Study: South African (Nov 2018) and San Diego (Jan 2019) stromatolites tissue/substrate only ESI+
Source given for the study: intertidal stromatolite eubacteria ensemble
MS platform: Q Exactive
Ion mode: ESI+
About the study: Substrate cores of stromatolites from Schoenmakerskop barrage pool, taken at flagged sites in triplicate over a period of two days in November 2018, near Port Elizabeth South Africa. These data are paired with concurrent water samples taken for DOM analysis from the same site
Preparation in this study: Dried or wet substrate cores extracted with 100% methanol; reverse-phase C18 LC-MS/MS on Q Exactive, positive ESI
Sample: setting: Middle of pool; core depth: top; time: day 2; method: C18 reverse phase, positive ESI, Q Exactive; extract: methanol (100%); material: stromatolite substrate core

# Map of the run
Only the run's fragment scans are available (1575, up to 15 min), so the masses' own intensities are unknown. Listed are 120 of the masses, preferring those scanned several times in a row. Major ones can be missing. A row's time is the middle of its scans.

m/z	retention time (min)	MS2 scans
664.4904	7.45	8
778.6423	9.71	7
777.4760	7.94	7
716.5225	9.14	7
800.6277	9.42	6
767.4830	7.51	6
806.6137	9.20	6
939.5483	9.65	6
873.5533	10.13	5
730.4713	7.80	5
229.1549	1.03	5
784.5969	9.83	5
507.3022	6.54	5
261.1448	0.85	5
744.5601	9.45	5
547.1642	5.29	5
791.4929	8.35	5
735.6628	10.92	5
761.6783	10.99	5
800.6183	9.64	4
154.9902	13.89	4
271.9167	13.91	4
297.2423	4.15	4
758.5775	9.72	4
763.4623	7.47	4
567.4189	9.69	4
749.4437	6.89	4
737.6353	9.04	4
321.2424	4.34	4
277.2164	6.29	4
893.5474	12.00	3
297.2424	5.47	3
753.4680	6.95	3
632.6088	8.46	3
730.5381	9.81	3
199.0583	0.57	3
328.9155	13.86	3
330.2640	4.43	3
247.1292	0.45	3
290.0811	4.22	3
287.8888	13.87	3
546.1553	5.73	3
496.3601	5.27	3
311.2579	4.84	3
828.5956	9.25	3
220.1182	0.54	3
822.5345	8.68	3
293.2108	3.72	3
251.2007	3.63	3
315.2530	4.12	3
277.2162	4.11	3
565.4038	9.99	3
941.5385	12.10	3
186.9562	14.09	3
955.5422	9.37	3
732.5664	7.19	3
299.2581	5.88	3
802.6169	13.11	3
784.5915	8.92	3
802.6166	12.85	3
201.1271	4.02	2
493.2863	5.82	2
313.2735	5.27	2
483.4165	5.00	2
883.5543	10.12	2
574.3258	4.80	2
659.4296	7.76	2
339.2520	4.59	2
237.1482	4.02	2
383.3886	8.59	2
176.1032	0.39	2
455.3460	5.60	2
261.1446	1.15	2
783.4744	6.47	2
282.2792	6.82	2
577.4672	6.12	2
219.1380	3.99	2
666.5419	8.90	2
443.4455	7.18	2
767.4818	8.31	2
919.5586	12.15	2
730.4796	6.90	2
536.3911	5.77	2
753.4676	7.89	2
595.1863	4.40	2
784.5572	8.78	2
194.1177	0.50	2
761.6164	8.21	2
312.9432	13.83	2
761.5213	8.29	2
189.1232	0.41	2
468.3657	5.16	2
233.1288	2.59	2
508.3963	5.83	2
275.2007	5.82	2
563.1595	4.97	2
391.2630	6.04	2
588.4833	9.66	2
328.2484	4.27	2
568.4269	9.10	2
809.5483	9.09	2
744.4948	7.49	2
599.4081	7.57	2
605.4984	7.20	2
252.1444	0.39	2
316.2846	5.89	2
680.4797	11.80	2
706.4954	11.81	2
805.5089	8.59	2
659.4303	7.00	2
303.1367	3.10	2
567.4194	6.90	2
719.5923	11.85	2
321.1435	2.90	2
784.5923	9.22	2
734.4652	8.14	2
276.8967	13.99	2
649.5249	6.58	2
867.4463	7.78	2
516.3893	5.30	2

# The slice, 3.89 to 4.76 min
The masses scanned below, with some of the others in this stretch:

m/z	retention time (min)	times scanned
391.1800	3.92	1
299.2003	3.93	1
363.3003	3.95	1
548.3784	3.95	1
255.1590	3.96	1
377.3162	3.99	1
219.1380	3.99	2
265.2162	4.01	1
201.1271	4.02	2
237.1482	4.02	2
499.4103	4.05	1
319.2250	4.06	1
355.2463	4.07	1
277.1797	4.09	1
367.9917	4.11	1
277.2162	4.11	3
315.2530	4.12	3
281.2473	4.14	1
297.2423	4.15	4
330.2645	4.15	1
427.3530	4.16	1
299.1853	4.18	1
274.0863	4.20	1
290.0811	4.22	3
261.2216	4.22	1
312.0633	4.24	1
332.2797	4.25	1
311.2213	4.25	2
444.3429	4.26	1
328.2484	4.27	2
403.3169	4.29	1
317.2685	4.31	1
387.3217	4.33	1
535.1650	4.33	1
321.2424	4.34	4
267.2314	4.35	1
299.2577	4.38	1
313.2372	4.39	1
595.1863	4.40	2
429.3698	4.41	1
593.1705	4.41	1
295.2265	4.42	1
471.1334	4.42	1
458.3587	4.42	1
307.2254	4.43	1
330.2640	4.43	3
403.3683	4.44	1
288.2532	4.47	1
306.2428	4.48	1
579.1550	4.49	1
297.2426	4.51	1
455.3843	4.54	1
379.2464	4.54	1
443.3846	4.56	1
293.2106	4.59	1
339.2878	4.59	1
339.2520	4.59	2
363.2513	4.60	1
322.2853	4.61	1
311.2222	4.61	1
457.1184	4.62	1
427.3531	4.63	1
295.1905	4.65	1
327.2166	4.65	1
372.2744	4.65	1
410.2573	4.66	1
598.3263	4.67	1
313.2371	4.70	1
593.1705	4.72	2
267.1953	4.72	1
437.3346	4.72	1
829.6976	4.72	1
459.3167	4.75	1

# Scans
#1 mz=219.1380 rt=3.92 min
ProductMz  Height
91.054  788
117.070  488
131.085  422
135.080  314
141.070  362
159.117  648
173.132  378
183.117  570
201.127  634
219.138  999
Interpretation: Composition C14H19O2+; not identified further. Estimated probability 1.00.
Fragment ions: 219.138 precursor | 201.127 C14H17O+ | 183.117 C14H15+ | 173.132 C13H17+ | 159.117 C12H15+ | 141.070 C11H9+ | 135.080 C9H11O+ | 131.085 C10H11+ | 117.070 C9H9+ | 91.054 C7H7+

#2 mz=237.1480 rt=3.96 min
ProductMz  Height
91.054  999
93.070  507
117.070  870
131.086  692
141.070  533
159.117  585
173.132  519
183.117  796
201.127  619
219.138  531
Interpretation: Composition C14H21O3+; not identified further. Estimated probability 1.00.
Fragment ions: 219.138 C14H19O2+ | 201.127 C14H17O+ | 183.117 C14H15+ | 173.132 C13H17+ | 159.117 C12H15+ | 141.070 C11H9+ | 131.086 C10H11+ | 117.070 C9H9+ | 93.070 C7H9+ | 91.054 C7H7+

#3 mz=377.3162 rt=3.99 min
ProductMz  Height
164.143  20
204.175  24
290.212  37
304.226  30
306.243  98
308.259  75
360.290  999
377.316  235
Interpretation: Composition C23H41N2O2+; not identified further. Estimated probability 1.00.
Fragment ions: 377.316 precursor | 360.290 C23H38NO2+ | 308.259 C19H34NO2+ | 306.243 C19H32NO2+

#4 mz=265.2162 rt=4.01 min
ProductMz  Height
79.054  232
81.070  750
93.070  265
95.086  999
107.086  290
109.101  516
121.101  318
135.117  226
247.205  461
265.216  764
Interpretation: Composition C17H29O2+; not identified further. Estimated probability 1.00.
Fragment ions: 265.216 precursor | 247.205 C17H27O+ | 135.117 C10H15+ | 121.101 C9H13+ | 109.101 C8H13+ | 107.086 C8H11+ | 95.086 C7H11+ | 93.070 C7H9+ | 81.070 C6H9+ | 79.054 C6H7+

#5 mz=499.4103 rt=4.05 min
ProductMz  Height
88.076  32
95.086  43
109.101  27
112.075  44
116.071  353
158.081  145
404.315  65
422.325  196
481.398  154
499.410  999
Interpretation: Best ion formula, uncertain: C28H55N2O5+. Estimated probability 0.75.
Fragment ions: 499.410 precursor | 481.398 C28H53N2O4+ | 422.325 C25H44NO4+ | 404.315 C25H42NO3+ | 158.081 C7H12NO3+ | 116.071 C5H10NO2+ | 112.075 C6H10NO+ | 109.101 C8H13+ | 95.086 C7H11+ | 88.076 C4H10NO+

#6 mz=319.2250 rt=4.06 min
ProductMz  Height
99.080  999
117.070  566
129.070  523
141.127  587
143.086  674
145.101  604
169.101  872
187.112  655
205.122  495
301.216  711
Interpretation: Composition C20H31O3+; not identified further. Estimated probability 1.00.
Fragment ions: 301.216 C20H29O2+ | 205.122 C13H17O2+ | 187.112 C13H15O+ | 169.101 C13H13+ | 145.101 C11H13+ | 143.086 C11H11+ | 141.127 C9H17O+ | 129.070 C10H9+ | 117.070 C9H9+ | 99.080 C6H11O+

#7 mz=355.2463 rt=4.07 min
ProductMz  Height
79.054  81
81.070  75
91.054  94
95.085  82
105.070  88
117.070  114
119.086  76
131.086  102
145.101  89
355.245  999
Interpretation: By mass alone: 145.101 C11H13+, 131.086 C10H11+, 119.086 C9H11+, 117.070 C9H9+, 105.070 C8H9+, 95.085 C7H11+, 91.054 C7H7+, 81.070 C6H9+, 79.054 C6H7+. Often a marker: 91.054 (benzyl or tropylium); isomers are possible.

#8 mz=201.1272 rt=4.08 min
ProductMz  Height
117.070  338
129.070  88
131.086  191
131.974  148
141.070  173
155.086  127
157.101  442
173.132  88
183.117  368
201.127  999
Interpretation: Composition C14H17O+; not identified further. Estimated probability 1.00.
Fragment ions: 201.127 precursor | 183.117 C14H15+ | 173.132 C13H17+ | 157.101 C12H13+ | 155.086 C12H11+ | 141.070 C11H9+ | 131.086 C10H11+ | 129.070 C10H9+ | 117.070 C9H9+

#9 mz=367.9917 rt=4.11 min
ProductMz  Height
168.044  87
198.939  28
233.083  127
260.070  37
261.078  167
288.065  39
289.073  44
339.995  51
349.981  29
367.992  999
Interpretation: Ion C18H11BrNO3+, likely [M+H]+ of C18H10BrNO3; structure open. Estimated probability 0.98.
Fragment ions: 367.992 precursor | 349.981 C18H9BrNO2+ | 289.073 C18H11NO3+• | 288.065 C18H10NO3+ | 261.078 C17H11NO2+• | 260.070 C17H10NO2+ | 233.083 C16H11NO+• | 198.939 C7H4BrO2+ | 168.044 C11H6NO+
Possible structures for C18H10BrNO3 [M+H]+ (probability): 3-[(6-bromo-4-oxochromen-3-yl)methylidene]-1H-indol-2-one, O=C1Nc2ccccc2C1=Cc1coc2ccc(Br)cc2c1=O (0.24) | 5-bromo-2-(3-hydroxyquinolin-2-yl)indene-1,3-dione, O=C1c2ccc(Br)cc2C(=O)C1c1nc2ccccc2cc1O (0.12) | C.I. Disperse Yellow 64, O=C1c2ccccc2C(=O)C1c1nc2ccccc2c(Br)c1O (0.03) | none of these (0.61)

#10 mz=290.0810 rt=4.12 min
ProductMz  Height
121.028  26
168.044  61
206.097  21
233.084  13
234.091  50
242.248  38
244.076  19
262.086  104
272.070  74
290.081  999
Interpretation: Ion C18H12NO3+, likely [M+H]+ of C18H11NO3; structure open. Estimated probability 0.95.
Fragment ions: 290.081 precursor | 272.070 C18H10NO2+ | 262.086 C17H12NO2+ | 244.076 C17H10NO+ | 234.091 C16H12NO+ | 233.084 C16H11NO+• | 206.097 C15H12N+ | 168.044 C11H6NO+ | 121.028 C7H5O2+

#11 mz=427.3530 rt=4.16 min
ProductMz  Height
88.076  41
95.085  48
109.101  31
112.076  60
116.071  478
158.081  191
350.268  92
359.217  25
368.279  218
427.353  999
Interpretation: Composition C24H47N2O4+; not identified further. Estimated probability 0.99.
Fragment ions: 427.353 precursor | 368.279 C21H38NO4+ | 350.268 C21H36NO3+ | 158.081 C7H12NO3+ | 116.071 C5H10NO2+ | 112.076 C6H10NO+ | 109.101 C8H13+ | 95.085 C7H11+ | 88.076 C4H10NO+

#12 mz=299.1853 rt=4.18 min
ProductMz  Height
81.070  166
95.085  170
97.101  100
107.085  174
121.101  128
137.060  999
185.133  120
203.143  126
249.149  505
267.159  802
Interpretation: Ion C16H27O5+, likely [M+H]+ of C16H26O5; structure open. Estimated probability 0.96.
Fragment ions: 267.159 C15H23O4+ | 249.149 C15H21O3+ | 203.143 C14H19O+ | 185.133 C14H17+ | 137.060 C8H9O2+ | 121.101 C9H13+ | 107.085 C8H11+ | 97.101 C7H13+ | 95.085 C7H11+ | 81.070 C6H9+
Possible structures for C16H26O5 [M+H]+ (probability): 9-(2-methoxy-3,4-dimethyl-5-oxofuran-2-yl)nonanoic acid, COC1(CCCCCCCCC(=O)O)OC(=O)C(C)=C1C (in silico) (0.13) | none of these (0.87)

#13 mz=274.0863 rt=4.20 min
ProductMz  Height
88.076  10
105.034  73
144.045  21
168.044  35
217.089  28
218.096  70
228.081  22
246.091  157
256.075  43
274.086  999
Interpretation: Ion C18H12NO2+, likely [M+H]+ of C18H11NO2; structure open. Estimated probability 0.91.
Fragment ions: 274.086 precursor | 256.075 C18H10NO+ | 246.091 C17H12NO+ | 228.081 C17H10N+ | 218.096 C16H12N+ | 217.089 C16H11N+• | 168.044 C11H6NO+ | 144.045 C9H6NO+ | 105.034 C7H5O+
Possible structures for C18H11NO2 [M+H]+ (probability): 2-(1H-indol-3-yl)naphthalene-1,4-dione, O=C1C=C(c2c[nH]c3ccccc23)C(=O)c2ccccc21 (0.12) | 1-phenyl-9H-carbazole-3,4-dione, O=C1C=C(c2ccccc2)c2[nH]c3ccccc3c2C1=O (0.06) | Quinoline Yellow SS, O=C1c2ccccc2C(=O)C1c1ccc2ccccc2n1 (0.05) | O=C1C=C(c2ccccc2)C(=O)c2c1[nH]c1ccccc21 (in silico) (0.05) | none of these (0.72)

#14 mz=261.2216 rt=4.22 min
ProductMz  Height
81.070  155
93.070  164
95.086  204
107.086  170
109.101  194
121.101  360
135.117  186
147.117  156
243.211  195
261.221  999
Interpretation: Composition C18H29O+; not identified further. Estimated probability 1.00.
Fragment ions: 261.221 precursor | 243.211 C18H27+ | 147.117 C11H15+ | 135.117 C10H15+ | 121.101 C9H13+ | 109.101 C8H13+ | 107.086 C8H11+ | 95.086 C7H11+ | 93.070 C7H9+ | 81.070 C6H9+

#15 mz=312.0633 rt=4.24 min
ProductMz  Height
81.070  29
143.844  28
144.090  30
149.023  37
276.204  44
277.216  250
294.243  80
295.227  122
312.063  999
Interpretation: Comes out with scan 10, and together they fit one molecule, C18H11NO3, as [M+H]+ there and [M+Na]+ here. The ion is then C18H11NNaO3+.

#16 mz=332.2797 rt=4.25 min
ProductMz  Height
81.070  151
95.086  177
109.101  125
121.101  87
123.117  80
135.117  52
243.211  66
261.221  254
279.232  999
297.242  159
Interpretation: Ion C18H38NO4+, likely [M+NH4]+ of C18H34O4; structure open. Estimated probability 0.96.
Fragment ions: 297.242 C18H33O3+ | 279.232 C18H31O2+ | 261.221 C18H29O+ | 243.211 C18H27+ | 135.117 C10H15+ | 123.117 C9H15+ | 121.101 C9H13+ | 109.101 C8H13+ | 95.086 C7H11+ | 81.070 C6H9+

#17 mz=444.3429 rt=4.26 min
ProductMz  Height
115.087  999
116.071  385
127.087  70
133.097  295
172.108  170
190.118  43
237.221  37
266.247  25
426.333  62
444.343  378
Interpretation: Ion C23H46N3O5+, likely [M+H]+ of C23H45N3O5; structure open. Estimated probability 0.95.
Fragment ions: 444.343 precursor | 426.333 C23H44N3O4+ | 190.118 C7H16N3O3+ | 172.108 C7H14N3O2+ | 133.097 C5H13N2O2+ | 127.087 C6H11N2O+ | 116.071 C5H10NO2+ | 115.087 C5H11N2O+
Possible structures for C23H45N3O5 [M+H]+ (probability): CCCCCCCCCCCCCC(O)CC(=O)NCC(=O)NC(CCCN)C(=O)O (in silico) (0.21) | none of these (0.79)

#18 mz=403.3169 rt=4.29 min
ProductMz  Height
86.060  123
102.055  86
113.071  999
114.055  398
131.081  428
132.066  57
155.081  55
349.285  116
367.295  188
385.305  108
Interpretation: Ion C21H43N2O5+, likely [M+H]+ of C21H42N2O5; structure open. Estimated probability 0.98.
Fragment ions: 385.305 C21H41N2O4+ | 367.295 C21H39N2O3+ | 349.285 C21H37N2O2+ | 155.081 C7H11N2O2+ | 132.066 C5H10NO3+ | 131.081 C5H11N2O2+ | 114.055 C5H8NO2+ | 113.071 C5H9N2O+ | 102.055 C4H8NO2+ | 86.060 C4H8NO+

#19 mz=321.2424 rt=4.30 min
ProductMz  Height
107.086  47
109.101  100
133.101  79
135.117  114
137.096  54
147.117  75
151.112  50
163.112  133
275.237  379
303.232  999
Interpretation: [M+H]+ of C20H32O3; a weak lead is 12,15-Epoxy-13,14-dimethyloctadeca-12,14,16-trienoic acid, CC=Cc1oc(CCCCCCCCCCC(=O)O)c(C)c1C or something close to it. Estimated probability 0.58.
Fragment ions: 303.232 C20H31O2+ | 275.237 C19H31O+ | 163.112 C11H15O+ | 151.112 C10H15O+ | 147.117 C11H15+ | 137.096 C9H13O+ | 135.117 C10H15+ | 133.101 C10H13+ | 109.101 C8H13+ | 107.086 C8H11+

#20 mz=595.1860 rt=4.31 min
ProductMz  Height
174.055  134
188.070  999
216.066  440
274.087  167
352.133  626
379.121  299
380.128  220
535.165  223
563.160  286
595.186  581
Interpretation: Ion C37H27N2O6+, likely [M+H]+ of C37H26N2O6; structure open. Estimated probability 0.80.
Fragment ions: 595.186 precursor | 563.160 C36H23N2O5+ | 535.165 C35H23N2O4+ | 380.128 C25H18NO3+ | 379.121 C28H15N2+ | 352.133 C24H18NO2+ | 274.087 C18H12NO2+ | 216.066 C12H10NO3+ | 188.070 C11H10NO2+ | 174.055 C10H8NO2+

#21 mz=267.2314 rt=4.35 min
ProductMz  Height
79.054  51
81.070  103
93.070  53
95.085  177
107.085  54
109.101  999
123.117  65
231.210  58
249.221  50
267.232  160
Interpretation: Composition C17H31O2+; not identified further. Estimated probability 0.99.
Fragment ions: 267.232 precursor | 249.221 C17H29O+ | 231.210 C17H27+ | 123.117 C9H15+ | 109.101 C8H13+ | 107.085 C8H11+ | 95.085 C7H11+ | 93.070 C7H9+ | 81.070 C6H9+ | 79.054 C6H7+
Possible structures for C17H30O2 [M+H]+ (probability): cycloheptadecane-1,9-dione, O=C1CCCCCCCCC(=O)CCCCCCC1 (0.12) | cycloheptadecane-1,2-dione, O=C1CCCCCCCCCCCCCCCC1=O (0.08) | cycloheptadecane-1,5-dione, O=C1CCCCCCCCCCCCC(=O)CCC1 (0.04) | CCCCCC=CC=CCOC(=O)CCCCCC (in silico) (0.03) | none of these (0.73)

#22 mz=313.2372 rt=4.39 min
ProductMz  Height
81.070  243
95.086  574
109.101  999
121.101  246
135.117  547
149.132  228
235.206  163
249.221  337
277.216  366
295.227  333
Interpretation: Ion C18H33O4+, likely [M+H]+ of C18H32O4; structure open. Estimated probability 0.74.
Fragment ions: 295.227 C18H31O3+ | 277.216 C18H29O2+ | 249.221 C17H29O+ | 235.206 C16H27O+ | 149.132 C11H17+ | 135.117 C10H15+ | 121.101 C9H13+ | 109.101 C8H13+ | 95.086 C7H11+ | 81.070 C6H9+

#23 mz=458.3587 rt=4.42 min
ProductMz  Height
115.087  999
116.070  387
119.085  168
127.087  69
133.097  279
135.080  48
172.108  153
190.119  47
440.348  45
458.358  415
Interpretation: Ion C24H48N3O5+, likely [M+H]+ of C24H47N3O5; structure open. Estimated probability 1.00.
Fragment ions: 458.358 precursor | 440.348 C24H46N3O4+ | 190.119 C7H16N3O3+ | 172.108 C7H14N3O2+ | 135.080 C9H11O+ | 133.097 C5H13N2O2+ | 127.087 C6H11N2O+ | 119.085 C9H11+ | 116.070 C5H10NO2+ | 115.087 C5H11N2O+
Possible structures for C24H47N3O5 [M+H]+ (probability): CCCCCCCCCCCCCCC(O)CC(=O)NCC(=O)NC(CCCN)C(=O)O (in silico) (0.22) | none of these (0.78)

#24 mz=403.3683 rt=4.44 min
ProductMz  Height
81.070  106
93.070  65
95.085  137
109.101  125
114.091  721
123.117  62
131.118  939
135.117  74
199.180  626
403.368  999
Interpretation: Ion C26H47N2O+, likely [M+H]+ of C26H46N2O; structure open. Estimated probability 0.99.
Fragment ions: 403.368 precursor | 199.180 C11H23N2O+ | 135.117 C10H15+ | 131.118 C6H15N2O+ | 123.117 C9H15+ | 114.091 C6H12NO+ | 109.101 C8H13+ | 95.085 C7H11+ | 93.070 C7H9+ | 81.070 C6H9+
Possible structures for C26H46N2O [M+H]+ (probability): CC(=O)NCCCCN(CC=C(C)C)CC=C(C)CCC=C(C)CCC=C(C)C (in silico) (0.16) | none of these (0.84)

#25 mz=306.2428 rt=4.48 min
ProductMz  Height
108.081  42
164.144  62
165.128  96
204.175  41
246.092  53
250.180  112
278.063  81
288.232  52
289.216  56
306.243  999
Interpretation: Composition C19H32NO2+; not identified further. Estimated probability 0.99.
Fragment ions: 306.243 precursor | 289.216 C19H29O2+ | 288.232 C19H30NO+ | 250.180 C15H24NO2+ | 204.175 C14H22N+ | 165.128 C11H17O+ | 164.144 C11H18N+ | 108.081 C7H10N+

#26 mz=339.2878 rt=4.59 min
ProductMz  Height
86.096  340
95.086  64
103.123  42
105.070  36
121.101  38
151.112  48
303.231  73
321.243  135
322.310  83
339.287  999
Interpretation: By mass alone: 151.112 C10H15O+, 121.101 C9H13+, 105.070 C8H9+, 103.123 C5H15N2+, 95.086 C7H11+, 86.096 C5H12N+. Often a marker: 86.096 (leucine or isoleucine immonium); isomers are possible.

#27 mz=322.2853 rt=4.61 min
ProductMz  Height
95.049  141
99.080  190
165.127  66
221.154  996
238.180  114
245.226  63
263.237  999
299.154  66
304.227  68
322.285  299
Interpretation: Composition C19H36N3O+; not identified further. This scan alone may not settle the call. Estimated probability 0.93.
Fragment ions: 322.285 precursor | 263.237 C18H31O+ | 245.226 C18H29+ | 165.127 C11H17O+ | 99.080 C6H11O+ | 95.049 C6H7O+

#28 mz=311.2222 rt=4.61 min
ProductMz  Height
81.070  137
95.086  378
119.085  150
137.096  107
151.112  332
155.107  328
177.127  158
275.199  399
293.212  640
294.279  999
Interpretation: Composition C18H31O4+; not identified further. Estimated probability 1.00.
Fragment ions: 293.212 C18H29O3+ | 275.199 C18H27O2+ | 177.127 C12H17O+ | 155.107 C9H15O2+ | 151.112 C10H15O+ | 137.096 C9H13O+ | 119.085 C9H11+ | 95.086 C7H11+ | 81.070 C6H9+

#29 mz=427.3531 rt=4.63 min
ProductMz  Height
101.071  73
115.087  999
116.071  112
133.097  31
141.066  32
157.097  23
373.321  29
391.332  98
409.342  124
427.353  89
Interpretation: Ion C24H47N2O4+, likely [M+H]+ of C24H46N2O4; structure open. Estimated probability 0.98. Likely class: Carboxylic acids and derivatives.
Fragment ions: 427.353 precursor | 409.342 C24H45N2O3+ | 391.332 C24H43N2O2+ | 116.071 C5H10NO2+ | 115.087 C5H11N2O+ | 101.071 C4H9N2O+

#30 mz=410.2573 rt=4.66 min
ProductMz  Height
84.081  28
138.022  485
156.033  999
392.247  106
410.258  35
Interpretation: Ion C19H40NO6S+, likely [M+H]+ of C19H39NO6S; structure open. Estimated probability 0.81.
Fragment ions: 410.258 precursor | 392.247 C19H38NO5S+ | 156.033 C3H10NO4S+ | 138.022 C3H8NO3S+

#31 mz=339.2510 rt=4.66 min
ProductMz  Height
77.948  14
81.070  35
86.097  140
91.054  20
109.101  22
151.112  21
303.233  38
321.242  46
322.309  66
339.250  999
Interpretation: By mass alone: 151.112 C10H15O+, 109.101 C8H13+, 91.054 C7H7+, 86.097 C5H12N+, 81.070 C6H9+. Often a marker: 86.097 (leucine or isoleucine immonium); isomers are possible.

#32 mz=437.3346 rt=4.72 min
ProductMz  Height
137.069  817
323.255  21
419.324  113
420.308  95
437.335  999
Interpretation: Ion C23H46N2NaO4+, likely [M+Na]+ of C23H46N2O4; structure open. Estimated probability 0.99.
Fragment ions: 437.335 precursor | 420.308 C23H43NNaO4+ | 419.324 C23H44N2NaO3+ | 137.069 C5H10N2NaO+

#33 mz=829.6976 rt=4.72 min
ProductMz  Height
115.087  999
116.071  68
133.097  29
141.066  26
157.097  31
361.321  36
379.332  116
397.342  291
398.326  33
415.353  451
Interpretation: Elutes with scan 32, and together they fit one molecule, C23H46N2O4, as [M+Na]+ there and [2M+H]+ here. That would make the ion C46H93N4O8+.
Fragment ions: 415.353 C23H47N2O4+ | 397.342 C23H45N2O3+ | 379.332 C23H43N2O2+ | 116.071 C5H10NO2+ | 115.087 C5H11N2O+

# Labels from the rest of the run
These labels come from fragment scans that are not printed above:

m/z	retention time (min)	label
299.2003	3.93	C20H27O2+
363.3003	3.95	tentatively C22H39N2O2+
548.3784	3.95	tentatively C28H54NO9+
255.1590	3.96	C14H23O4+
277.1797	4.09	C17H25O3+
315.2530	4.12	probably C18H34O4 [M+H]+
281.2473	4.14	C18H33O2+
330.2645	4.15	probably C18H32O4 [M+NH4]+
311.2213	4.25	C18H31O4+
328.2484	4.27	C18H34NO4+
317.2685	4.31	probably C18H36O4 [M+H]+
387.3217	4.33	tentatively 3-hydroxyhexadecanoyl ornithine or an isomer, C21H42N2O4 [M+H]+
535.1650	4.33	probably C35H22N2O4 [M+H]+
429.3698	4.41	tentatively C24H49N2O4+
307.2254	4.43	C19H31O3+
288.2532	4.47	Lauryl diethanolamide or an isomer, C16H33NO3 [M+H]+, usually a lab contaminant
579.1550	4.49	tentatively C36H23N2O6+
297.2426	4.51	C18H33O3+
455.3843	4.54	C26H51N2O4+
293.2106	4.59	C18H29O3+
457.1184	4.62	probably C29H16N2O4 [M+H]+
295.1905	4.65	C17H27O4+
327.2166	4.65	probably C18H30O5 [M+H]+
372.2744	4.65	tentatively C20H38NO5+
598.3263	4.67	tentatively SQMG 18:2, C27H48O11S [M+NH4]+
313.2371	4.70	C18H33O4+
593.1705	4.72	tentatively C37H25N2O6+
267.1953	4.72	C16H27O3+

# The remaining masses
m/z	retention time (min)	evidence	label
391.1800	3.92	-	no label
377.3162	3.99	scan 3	C23H41N2O2+
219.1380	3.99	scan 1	C14H19O2+
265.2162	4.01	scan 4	C17H29O2+
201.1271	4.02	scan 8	C14H17O+
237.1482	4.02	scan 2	C14H21O3+
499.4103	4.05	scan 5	tentatively C28H55N2O5+
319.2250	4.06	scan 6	C20H31O3+
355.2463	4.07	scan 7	no label
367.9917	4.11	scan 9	probably C18H10BrNO3 [M+H]+
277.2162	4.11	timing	probably [M+H-2H2O]+ of the molecule that gives 330.2645 (C18H32O4)
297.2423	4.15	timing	probably [M+H-H2O]+ of the molecule that gives 315.2530 (C18H34O4)
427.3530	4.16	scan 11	C24H47N2O4+
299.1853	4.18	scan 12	probably C16H26O5 [M+H]+
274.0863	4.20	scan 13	probably C18H11NO2 [M+H]+
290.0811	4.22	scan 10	probably C18H11NO3 [M+H]+
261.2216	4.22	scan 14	C18H29O+
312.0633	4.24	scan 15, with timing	probably [M+Na]+ of the molecule that gives 290.0811 (C18H11NO3)
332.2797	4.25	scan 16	probably C18H34O4 [M+NH4]+
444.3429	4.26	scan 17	probably C23H45N3O5 [M+H]+
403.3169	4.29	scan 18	probably C21H42N2O5 [M+H]+
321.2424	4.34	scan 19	tentatively 12,15-Epoxy-13,14-dimethyloctadeca-12,14,16-trienoic acid or an isomer, C20H32O3 [M+H]+
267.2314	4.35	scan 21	C17H31O2+
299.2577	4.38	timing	probably [M+H-H2O]+ of the molecule that gives 317.2685 (C18H36O4)
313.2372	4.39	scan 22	probably C18H32O4 [M+H]+
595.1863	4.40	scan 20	probably C37H26N2O6 [M+H]+
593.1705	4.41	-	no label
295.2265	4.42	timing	probably [M+H-H2O]+ of the molecule that gives 313.2372 (C18H32O4)
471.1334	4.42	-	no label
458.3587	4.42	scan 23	probably C24H47N3O5 [M+H]+
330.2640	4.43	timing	probably [M+NH4]+ of the molecule that gives 313.2372 (C18H32O4)
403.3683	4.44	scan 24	probably C26H46N2O [M+H]+
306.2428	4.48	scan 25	C19H32NO2+
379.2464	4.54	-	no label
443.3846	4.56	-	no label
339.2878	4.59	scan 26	no label
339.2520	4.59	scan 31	no label
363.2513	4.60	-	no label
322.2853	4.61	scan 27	probably C19H36N3O+
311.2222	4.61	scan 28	C18H31O4+
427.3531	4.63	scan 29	probably C24H46N2O4 [M+H]+
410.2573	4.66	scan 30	probably C19H39NO6S [M+H]+
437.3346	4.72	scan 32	probably C23H46N2O4 [M+Na]+
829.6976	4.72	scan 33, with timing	probably [2M+H]+ of the molecule that gives 437.3346 (C23H46N2O4)
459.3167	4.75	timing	probably [M+2Na-H]+ of the molecule that gives 437.3346 (C23H46N2O4)

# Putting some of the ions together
- At 4.12 min, 2 masses probably come from one molecule, C18H34O4: 315.2530 [M+H]+ and 297.2423 [M+H-H2O]+.
- At 4.15 min, 2 masses probably come from one molecule, C18H32O4: 330.2645 [M+NH4]+ and 277.2162 [M+H-2H2O]+.
- At 4.22 min, 2 masses probably come from one molecule, C18H11NO3: 290.0811 [M+H]+ and 312.0633 [M+Na]+.
- At 4.31 min, 2 masses probably come from one molecule, C18H36O4: 317.2685 [M+H]+ and 299.2577 [M+H-H2O]+.
- At 4.39 min, 3 masses probably come from one molecule, C18H32O4: 313.2372 [M+H]+, 330.2640 [M+NH4]+ and 295.2265 [M+H-H2O]+.
- At 4.72 min, 3 masses probably come from one molecule, C23H46N2O4: 437.3346 [M+Na]+, 459.3167 [M+2Na-H]+ and 829.6976 [2M+H]+.